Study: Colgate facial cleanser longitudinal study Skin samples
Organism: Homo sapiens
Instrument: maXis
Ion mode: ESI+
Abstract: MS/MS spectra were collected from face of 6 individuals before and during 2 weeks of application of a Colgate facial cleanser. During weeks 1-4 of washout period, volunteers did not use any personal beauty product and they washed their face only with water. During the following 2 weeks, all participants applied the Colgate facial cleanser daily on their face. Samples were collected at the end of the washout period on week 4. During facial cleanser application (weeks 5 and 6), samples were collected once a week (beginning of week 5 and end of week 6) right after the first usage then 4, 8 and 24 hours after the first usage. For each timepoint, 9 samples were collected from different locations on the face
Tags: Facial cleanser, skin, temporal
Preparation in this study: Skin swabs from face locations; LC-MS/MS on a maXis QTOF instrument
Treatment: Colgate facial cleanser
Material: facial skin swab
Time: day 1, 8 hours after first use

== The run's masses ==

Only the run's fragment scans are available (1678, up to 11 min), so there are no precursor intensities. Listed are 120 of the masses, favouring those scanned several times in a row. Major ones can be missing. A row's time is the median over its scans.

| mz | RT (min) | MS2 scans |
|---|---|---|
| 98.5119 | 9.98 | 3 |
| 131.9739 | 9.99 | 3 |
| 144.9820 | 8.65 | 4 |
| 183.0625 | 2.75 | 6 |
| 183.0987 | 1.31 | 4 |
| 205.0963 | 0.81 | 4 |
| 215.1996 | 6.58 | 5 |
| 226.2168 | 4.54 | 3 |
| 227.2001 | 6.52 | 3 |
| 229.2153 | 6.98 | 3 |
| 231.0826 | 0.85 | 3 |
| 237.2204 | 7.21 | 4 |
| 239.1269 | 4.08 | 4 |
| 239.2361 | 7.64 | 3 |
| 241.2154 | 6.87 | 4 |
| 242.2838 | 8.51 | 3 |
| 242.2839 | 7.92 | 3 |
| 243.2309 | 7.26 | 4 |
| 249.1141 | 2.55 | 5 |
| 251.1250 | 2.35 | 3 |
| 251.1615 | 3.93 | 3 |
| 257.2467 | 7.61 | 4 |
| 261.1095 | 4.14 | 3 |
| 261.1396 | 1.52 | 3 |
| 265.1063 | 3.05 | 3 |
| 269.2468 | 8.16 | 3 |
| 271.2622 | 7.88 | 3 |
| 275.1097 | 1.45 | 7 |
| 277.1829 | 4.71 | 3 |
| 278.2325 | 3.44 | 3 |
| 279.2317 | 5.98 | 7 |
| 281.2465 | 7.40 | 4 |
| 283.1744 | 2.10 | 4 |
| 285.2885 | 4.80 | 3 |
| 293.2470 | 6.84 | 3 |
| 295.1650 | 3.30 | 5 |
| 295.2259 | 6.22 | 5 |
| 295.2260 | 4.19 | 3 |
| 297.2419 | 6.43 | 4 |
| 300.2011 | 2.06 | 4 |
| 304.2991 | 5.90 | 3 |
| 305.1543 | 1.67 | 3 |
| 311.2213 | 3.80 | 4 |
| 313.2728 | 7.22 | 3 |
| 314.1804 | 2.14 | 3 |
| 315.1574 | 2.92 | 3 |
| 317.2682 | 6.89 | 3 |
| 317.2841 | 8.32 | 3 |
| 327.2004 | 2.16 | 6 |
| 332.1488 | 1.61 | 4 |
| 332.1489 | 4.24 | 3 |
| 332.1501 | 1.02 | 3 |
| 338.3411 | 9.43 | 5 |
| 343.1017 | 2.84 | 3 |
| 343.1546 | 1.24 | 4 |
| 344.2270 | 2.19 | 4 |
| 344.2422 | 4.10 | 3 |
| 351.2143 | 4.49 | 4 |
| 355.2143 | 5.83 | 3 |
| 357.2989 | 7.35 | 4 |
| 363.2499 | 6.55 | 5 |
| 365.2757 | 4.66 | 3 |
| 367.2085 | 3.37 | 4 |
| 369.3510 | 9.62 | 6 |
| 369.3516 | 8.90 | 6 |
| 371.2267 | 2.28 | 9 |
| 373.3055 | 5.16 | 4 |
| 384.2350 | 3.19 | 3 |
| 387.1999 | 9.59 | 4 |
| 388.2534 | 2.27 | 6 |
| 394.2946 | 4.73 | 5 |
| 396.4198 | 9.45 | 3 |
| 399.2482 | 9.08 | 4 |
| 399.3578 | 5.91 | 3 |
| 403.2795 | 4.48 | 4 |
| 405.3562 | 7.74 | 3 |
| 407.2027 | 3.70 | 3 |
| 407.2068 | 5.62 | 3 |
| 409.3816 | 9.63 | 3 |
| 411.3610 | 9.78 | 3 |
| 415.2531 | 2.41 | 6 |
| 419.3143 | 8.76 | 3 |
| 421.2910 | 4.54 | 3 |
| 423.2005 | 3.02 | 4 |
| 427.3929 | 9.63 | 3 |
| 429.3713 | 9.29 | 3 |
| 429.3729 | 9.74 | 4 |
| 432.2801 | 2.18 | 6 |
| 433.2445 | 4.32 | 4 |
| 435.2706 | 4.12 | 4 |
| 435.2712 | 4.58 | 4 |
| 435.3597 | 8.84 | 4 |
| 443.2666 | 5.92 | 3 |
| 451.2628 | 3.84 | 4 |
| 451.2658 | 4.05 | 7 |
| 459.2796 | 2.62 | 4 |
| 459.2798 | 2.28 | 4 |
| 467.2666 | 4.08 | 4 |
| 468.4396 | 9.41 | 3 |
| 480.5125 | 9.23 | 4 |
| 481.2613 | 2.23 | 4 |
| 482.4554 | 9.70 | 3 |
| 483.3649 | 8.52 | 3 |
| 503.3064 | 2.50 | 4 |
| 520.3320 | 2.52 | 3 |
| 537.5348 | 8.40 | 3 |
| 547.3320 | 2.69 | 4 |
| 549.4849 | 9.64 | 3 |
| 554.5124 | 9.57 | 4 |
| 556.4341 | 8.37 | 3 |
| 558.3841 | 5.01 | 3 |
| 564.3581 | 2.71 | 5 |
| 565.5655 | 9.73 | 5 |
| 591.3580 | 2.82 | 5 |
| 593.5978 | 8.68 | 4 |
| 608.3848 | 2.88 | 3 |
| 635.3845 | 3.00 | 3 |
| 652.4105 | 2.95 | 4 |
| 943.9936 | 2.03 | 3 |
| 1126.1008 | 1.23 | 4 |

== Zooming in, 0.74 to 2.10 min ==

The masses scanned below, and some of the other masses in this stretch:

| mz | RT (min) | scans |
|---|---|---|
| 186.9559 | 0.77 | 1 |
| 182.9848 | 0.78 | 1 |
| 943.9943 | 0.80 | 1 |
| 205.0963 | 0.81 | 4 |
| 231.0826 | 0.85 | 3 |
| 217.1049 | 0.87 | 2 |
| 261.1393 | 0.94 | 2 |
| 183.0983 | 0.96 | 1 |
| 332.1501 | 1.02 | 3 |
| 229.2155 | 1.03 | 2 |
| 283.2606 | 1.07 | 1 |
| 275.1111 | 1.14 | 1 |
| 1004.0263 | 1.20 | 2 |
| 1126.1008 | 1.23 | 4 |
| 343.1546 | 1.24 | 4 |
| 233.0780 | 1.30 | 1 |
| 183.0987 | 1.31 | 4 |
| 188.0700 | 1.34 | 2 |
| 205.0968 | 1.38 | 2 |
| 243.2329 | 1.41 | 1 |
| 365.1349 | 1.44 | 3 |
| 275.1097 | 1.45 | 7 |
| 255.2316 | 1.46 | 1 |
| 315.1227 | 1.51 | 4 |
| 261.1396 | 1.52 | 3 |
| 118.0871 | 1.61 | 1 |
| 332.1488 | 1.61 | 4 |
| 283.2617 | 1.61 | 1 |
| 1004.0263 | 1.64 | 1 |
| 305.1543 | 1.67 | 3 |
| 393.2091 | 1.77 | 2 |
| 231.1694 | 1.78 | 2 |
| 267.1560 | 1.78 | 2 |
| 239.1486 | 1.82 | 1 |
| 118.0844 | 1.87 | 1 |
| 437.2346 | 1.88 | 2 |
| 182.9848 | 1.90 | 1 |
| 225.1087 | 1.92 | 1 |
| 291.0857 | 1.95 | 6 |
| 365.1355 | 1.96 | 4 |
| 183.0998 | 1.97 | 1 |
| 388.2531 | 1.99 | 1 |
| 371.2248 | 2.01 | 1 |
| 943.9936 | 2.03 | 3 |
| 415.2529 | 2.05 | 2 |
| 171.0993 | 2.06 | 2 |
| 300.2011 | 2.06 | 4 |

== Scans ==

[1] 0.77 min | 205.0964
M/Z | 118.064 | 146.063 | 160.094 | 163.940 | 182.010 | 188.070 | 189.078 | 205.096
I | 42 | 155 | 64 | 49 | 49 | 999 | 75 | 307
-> [M+H]+ of Tryptophan (C11H12N2O2); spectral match. NC(Cc1c[nH]c2ccccc12)C(=O)O The isomer O=C(O)CNCc1c[nH]c2ccccc12 fits about as well. Belongs to Organoheterocyclic compounds > Indoles and derivatives.
Assigned peaks: 188.070: C11H10NO2+; 205.096: C11H13N2O2+ precursor

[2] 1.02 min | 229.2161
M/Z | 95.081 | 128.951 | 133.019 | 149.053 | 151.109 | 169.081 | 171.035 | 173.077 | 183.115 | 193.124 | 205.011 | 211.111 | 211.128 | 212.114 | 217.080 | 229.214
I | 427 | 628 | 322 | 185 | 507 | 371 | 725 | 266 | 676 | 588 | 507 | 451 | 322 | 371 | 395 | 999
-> Ion formula probably C14H29O2+. A better scan would help confirm this. Some main peaks are unassigned, so the spectrum may be mixed.

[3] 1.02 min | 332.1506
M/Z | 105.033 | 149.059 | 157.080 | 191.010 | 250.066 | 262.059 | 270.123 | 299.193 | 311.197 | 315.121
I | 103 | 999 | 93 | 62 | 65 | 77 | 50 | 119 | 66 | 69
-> [M+NH4]+ of C18H18O5, probably Diethylene glycol dibenzoate, O=C(OCCOCCOC(=O)c1ccccc1)c1ccccc1. Confidence 0.89. Class: Benzene and substituted derivatives. A better scan would help confirm this.
Possible structures for C18H18O5 [M+NH4]+ (probability): Diethylene glycol dibenzoate, O=C(OCCOCCOC(=O)c1ccccc1)c1ccccc1: 89%; none of these: 11%
Assigned peaks: 105.033: C7H5O+ benzoyl; 149.059: C9H9O2+ (piece *CCOC(=O)c1ccccc1); 315.121: C18H19O5+

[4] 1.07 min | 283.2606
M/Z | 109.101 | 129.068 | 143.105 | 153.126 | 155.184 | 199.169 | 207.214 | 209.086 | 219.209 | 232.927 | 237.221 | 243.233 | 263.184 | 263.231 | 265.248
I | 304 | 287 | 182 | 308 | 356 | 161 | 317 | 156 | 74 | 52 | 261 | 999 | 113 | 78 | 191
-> Ion formula probably C18H35O2+. A better scan would help confirm this.

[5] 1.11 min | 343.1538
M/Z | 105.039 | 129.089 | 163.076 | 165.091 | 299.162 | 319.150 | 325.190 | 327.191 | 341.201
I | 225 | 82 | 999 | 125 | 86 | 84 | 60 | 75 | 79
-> The ion is C20H23O5+. Confidence 0.93.
Possible structures for C20H22O5 [M+H]+ (probability): Di(propylene glycol) dibenzoate, CC(COCC(C)OC(=O)c1ccccc1)OC(=O)c1ccccc1: 27%; none of these: 73%
Assigned peaks: 163.076: C10H11O2+; 165.091: C10H13O2+; 299.162: C19H23O3+

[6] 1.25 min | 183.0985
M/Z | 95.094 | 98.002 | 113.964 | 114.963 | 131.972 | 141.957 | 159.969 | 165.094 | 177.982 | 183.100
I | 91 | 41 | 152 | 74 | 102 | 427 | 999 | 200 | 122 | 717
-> Likely inorganic or metal-containing ion. A better scan would help confirm this. Confidence 0.75.

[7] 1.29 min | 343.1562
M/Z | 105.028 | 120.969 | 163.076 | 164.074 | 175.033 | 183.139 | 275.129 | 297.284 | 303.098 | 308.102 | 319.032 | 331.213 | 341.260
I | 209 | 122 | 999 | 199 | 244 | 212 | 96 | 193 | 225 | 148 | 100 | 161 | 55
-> The ion is C20H23O5+. A better scan would help confirm this.

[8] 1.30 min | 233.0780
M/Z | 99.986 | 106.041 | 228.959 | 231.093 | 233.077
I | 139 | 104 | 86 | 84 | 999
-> Ion formula probably C11H14NaO4+. Another ion of the same compound would help confirm this.

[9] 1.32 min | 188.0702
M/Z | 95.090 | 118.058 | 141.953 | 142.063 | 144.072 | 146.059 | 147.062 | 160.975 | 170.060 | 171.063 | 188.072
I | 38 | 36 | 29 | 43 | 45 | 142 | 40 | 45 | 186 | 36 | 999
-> Losses from the precursor: H2O to 170.060, C2H2O to 146.059. Ranked ion formulas (unconfirmed): C11H10NO2+, score 0.93. If right, neutral C11H9NO2, [M+H]+. If C11H10NO2+: fragment formulas: 170.060 C11H8NO+, 146.059 C9H8NO+. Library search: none.

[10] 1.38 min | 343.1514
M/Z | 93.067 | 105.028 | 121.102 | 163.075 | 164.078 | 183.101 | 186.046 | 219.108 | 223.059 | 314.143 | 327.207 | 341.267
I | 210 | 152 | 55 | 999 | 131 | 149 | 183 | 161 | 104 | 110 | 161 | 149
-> [M+H]+ of C20H22O5; best candidate, uncertain: Di(propylene glycol) dibenzoate, CC(COCC(C)OC(=O)c1ccccc1)OC(=O)c1ccccc1. Confidence 0.56.
Possible structures for C20H22O5 [M+H]+ (probability): Di(propylene glycol) dibenzoate, CC(COCC(C)OC(=O)c1ccccc1)OC(=O)c1ccccc1: 56%; 2-(2-benzoyloxypropoxy)propyl benzoate, CC(COC(=O)c1ccccc1)OCC(C)OC(=O)c1ccccc1: 5%; none of these: 39%
Assigned peaks: 121.102: C9H13+; 163.075: C10H11O2+; 183.101: C10H15O3+; 223.059: C11H11O5+

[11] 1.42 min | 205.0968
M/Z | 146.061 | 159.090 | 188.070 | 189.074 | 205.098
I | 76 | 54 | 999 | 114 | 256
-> [M+H]+ of C11H12N2O2; best candidate, uncertain: Tryptophan, NC(Cc1c[nH]c2ccccc12)C(=O)O. Confidence 0.70. Class: Indoles and derivatives. A better scan would help confirm this.
Possible structures for C11H12N2O2 [M+H]+ (probability): Tryptophan, NC(Cc1c[nH]c2ccccc12)C(=O)O: 70%; 2-(1H-indol-3-ylmethylamino)acetic acid, O=C(O)CNCc1c[nH]c2ccccc12: 4%; none of these: 26%
Assigned peaks: 188.070: C11H10NO2+; 205.098: C11H13N2O2+ precursor

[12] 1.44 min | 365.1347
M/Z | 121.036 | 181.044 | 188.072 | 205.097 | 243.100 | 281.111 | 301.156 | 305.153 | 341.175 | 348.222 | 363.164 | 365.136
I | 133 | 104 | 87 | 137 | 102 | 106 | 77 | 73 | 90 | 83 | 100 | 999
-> Ion formula probably C20H22NaO5+. Another ion of the same compound would help confirm this.

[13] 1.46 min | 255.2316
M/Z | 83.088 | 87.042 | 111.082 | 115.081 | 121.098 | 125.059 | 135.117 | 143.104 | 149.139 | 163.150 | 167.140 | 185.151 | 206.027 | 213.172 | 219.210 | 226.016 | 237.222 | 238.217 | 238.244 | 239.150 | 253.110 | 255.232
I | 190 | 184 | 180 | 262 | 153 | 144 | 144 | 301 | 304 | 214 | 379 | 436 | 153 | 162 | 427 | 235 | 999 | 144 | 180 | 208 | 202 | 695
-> Likely formula C16H30O2 ([M+H]+, ion C16H31O2+). Some main peaks are unassigned, so the spectrum may be mixed.

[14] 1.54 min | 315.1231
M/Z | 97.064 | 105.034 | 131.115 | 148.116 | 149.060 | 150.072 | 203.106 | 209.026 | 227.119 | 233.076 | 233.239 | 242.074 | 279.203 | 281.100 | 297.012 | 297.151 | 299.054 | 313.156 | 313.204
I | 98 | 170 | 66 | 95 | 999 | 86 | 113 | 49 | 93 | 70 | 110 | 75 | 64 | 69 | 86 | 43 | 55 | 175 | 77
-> [M+H]+ of C18H18O5; best candidate, uncertain: Diethylene glycol dibenzoate, O=C(OCCOCCOC(=O)c1ccccc1)c1ccccc1. Confidence 0.56.
Possible structures for C18H18O5 [M+H]+ (probability): Diethylene glycol dibenzoate, O=C(OCCOCCOC(=O)c1ccccc1)c1ccccc1: 56%; none of these: 44%
Assigned peaks: 97.064: C6H9O+; 105.034: C7H5O+; 149.060: C9H9O2+; 203.106: C13H15O2+

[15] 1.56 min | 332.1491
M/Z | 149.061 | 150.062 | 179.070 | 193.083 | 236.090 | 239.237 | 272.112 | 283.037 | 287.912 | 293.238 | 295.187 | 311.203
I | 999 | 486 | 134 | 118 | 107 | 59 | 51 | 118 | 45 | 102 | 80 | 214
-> Ion formula probably C18H22NO5+.

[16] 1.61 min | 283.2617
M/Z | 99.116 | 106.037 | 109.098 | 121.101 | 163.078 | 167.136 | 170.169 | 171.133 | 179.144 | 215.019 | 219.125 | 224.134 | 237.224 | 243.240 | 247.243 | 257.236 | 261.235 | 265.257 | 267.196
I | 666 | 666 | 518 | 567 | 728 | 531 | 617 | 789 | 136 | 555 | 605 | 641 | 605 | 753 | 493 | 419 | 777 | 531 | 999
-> Ion formula probably C18H35O2+. Some main peaks are unassigned, so the spectrum may be mixed.

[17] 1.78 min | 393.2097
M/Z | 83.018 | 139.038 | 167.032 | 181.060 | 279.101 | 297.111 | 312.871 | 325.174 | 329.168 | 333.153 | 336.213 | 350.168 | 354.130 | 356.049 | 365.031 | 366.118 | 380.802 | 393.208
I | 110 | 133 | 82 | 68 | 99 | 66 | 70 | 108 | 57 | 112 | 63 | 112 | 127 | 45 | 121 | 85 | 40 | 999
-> Ion formula probably C16H34NaO9+. Another ion of the same compound would help confirm this.

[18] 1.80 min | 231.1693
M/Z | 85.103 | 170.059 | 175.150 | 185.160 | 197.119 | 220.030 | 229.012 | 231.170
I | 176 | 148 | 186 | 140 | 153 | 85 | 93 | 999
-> The ion is C11H23N2O3+. A better scan would help confirm this.

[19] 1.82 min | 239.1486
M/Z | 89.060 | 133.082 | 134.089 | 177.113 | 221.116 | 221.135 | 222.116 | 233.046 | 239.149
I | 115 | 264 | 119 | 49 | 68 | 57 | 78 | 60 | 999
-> The ion is C10H23O6+. A better scan would help confirm this.

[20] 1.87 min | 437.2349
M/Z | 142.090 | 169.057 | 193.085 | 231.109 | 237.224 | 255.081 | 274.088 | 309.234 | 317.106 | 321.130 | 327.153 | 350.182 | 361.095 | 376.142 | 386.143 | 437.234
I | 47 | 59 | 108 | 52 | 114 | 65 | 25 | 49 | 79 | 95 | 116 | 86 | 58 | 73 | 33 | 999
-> Ion formula probably C18H38NaO10+. Another ion of the same compound would help confirm this.

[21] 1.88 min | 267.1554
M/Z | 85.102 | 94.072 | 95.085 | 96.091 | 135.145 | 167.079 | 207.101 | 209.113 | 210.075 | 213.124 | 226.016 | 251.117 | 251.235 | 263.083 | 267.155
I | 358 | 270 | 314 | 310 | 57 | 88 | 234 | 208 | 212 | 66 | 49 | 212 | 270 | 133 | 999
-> Ion formula probably C13H24NaO4+. A better scan would help confirm this.

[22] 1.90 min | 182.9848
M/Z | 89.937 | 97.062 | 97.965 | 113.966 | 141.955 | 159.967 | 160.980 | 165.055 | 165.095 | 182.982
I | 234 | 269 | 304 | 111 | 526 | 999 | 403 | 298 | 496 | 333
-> Likely inorganic or metal-containing ion. A better scan would help confirm this. Confidence 0.76.

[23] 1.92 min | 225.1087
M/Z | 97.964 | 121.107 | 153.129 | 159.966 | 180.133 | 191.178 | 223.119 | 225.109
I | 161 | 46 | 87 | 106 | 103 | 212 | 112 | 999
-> Ion formula probably C10H18NaO4+. A better scan would help confirm this.

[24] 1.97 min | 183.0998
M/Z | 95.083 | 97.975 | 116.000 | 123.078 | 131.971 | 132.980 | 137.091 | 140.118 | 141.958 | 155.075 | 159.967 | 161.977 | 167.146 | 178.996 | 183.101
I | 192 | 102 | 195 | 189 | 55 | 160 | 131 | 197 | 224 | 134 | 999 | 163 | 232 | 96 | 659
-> The ion is C10H15O3+. A better scan would help confirm this. Some main peaks are unassigned, so the spectrum may be mixed.

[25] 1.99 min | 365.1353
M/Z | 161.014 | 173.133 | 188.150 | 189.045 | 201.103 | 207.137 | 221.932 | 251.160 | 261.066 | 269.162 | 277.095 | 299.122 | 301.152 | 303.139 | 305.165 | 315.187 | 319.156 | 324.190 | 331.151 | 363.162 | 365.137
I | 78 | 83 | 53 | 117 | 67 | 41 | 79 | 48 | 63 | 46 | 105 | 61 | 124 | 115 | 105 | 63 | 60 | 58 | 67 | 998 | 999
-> Ion formula probably C20H22NaO5+. Another ion of the same compound would help confirm this. Some main peaks are unassigned, so the spectrum may be mixed.

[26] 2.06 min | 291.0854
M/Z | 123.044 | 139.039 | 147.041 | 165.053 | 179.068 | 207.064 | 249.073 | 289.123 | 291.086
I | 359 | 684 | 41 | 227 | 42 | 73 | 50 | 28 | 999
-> Likely formula C15H14O6 ([M+H]+, ion C15H15O6+). A better scan would help confirm this. Confidence 0.80.
Possible structures for C15H14O6 [M+H]+ (probability): 2-(2,3-dihydroxyphenyl)-3,4-dihydro-2H-chromene-3,5,7-triol, Oc1cc(O)c2c(c1)OC(c1cccc(O)c1O)C(O)C2: 13%; O=C1C=CC(C2Oc3cc(O)cc(O)c3CC2O)CC1=O: 11%; epicatechin, Oc1cc(O)c2c(c1)OC(c1ccc(O)c(O)c1)C(O)C2: 7%; Oc1cc(O)c2c(c1)OC(c1cc(O)c(O)c(O)c1)CC2: 4%; none of these: 65%
Assigned peaks: 123.044: C7H7O2+; 139.039: C7H7O3+; 207.064: C11H11O4+; 291.086: C15H15O6+ precursor

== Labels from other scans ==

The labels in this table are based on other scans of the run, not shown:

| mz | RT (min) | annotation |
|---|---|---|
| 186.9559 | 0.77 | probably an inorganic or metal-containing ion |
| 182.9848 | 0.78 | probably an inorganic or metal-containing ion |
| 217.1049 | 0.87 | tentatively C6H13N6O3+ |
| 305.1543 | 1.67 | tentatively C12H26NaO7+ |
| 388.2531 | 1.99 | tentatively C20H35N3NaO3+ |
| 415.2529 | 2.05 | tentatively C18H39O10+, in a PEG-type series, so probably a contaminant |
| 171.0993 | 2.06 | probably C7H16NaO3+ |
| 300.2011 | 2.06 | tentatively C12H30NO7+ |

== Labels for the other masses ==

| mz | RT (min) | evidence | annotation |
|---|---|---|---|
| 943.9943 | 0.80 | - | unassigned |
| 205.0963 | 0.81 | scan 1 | putatively Tryptophan or an isomer, C11H12N2O2 [M+H]+ |
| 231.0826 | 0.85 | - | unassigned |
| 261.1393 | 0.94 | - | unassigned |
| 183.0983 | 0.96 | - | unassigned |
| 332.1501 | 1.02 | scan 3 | likely Diethylene glycol dibenzoate, C18H18O5 [M+NH4]+, usually a lab contaminant |
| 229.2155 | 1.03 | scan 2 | tentatively C14H29O2+ (the spectrum may be mixed) |
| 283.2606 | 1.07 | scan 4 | tentatively C18H35O2+ |
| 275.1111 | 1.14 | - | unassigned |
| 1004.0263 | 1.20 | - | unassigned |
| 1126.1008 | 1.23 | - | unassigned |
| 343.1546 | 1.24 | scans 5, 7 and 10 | tentatively Di(propylene glycol) dibenzoate, C20H22O5 [M+H]+, usually a lab contaminant |
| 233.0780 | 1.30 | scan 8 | tentatively C11H14NaO4+ |
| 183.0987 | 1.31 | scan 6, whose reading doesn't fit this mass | unassigned |
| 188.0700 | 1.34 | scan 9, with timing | probably [M+H-NH3]+ of the molecule that gives 205.0968 (tentatively Tryptophan) |
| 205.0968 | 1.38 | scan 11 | tentatively Tryptophan, C11H12N2O2 [M+H]+ |
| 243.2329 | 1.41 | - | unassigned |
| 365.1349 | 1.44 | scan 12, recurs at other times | tentatively C20H22NaO5+ (perhaps background, or a peak's tail) |
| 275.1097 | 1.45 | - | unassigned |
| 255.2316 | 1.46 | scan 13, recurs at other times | probably C16H30O2 [M+H]+ (the spectrum may be mixed) (perhaps background, or a peak's tail) |
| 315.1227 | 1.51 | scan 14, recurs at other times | tentatively Diethylene glycol dibenzoate, C18H18O5 [M+H]+, usually a lab contaminant (perhaps background, or a peak's tail) |
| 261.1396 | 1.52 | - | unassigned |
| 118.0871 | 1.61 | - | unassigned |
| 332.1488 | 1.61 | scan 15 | tentatively C18H22NO5+ |
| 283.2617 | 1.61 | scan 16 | tentatively C18H35O2+ (the spectrum may be mixed) |
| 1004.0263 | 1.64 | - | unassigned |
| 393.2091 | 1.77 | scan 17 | tentatively C16H34NaO9+ |
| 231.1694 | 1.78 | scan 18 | probably C11H23N2O3+ |
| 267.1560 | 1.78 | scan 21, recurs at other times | tentatively C13H24NaO4+ (perhaps background, or a peak's tail) |
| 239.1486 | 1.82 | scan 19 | probably C10H23O6+, in a PEG-type series, so probably a contaminant |
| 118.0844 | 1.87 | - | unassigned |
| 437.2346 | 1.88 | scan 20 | tentatively C18H38NaO10+ |
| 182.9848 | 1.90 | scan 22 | probably an inorganic or metal-containing ion |
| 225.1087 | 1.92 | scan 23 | tentatively C10H18NaO4+ |
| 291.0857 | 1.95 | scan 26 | probably C15H14O6 [M+H]+ |
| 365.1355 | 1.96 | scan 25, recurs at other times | tentatively C20H22NaO5+ (the spectrum may be mixed) (perhaps background, or a peak's tail) |
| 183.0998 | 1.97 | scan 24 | probably C10H15O3+ (the spectrum may be mixed) |
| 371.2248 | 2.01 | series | probably a PEG-type polymer or detergent, in a series with steps of C2H4O |
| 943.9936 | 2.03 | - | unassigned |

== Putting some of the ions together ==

- At 1.38 min, 2 masses probably come from one molecule, tentatively Tryptophan (C11H12N2O2): 205.0968 [M+H]+ and 188.0700 [M+H-NH3]+.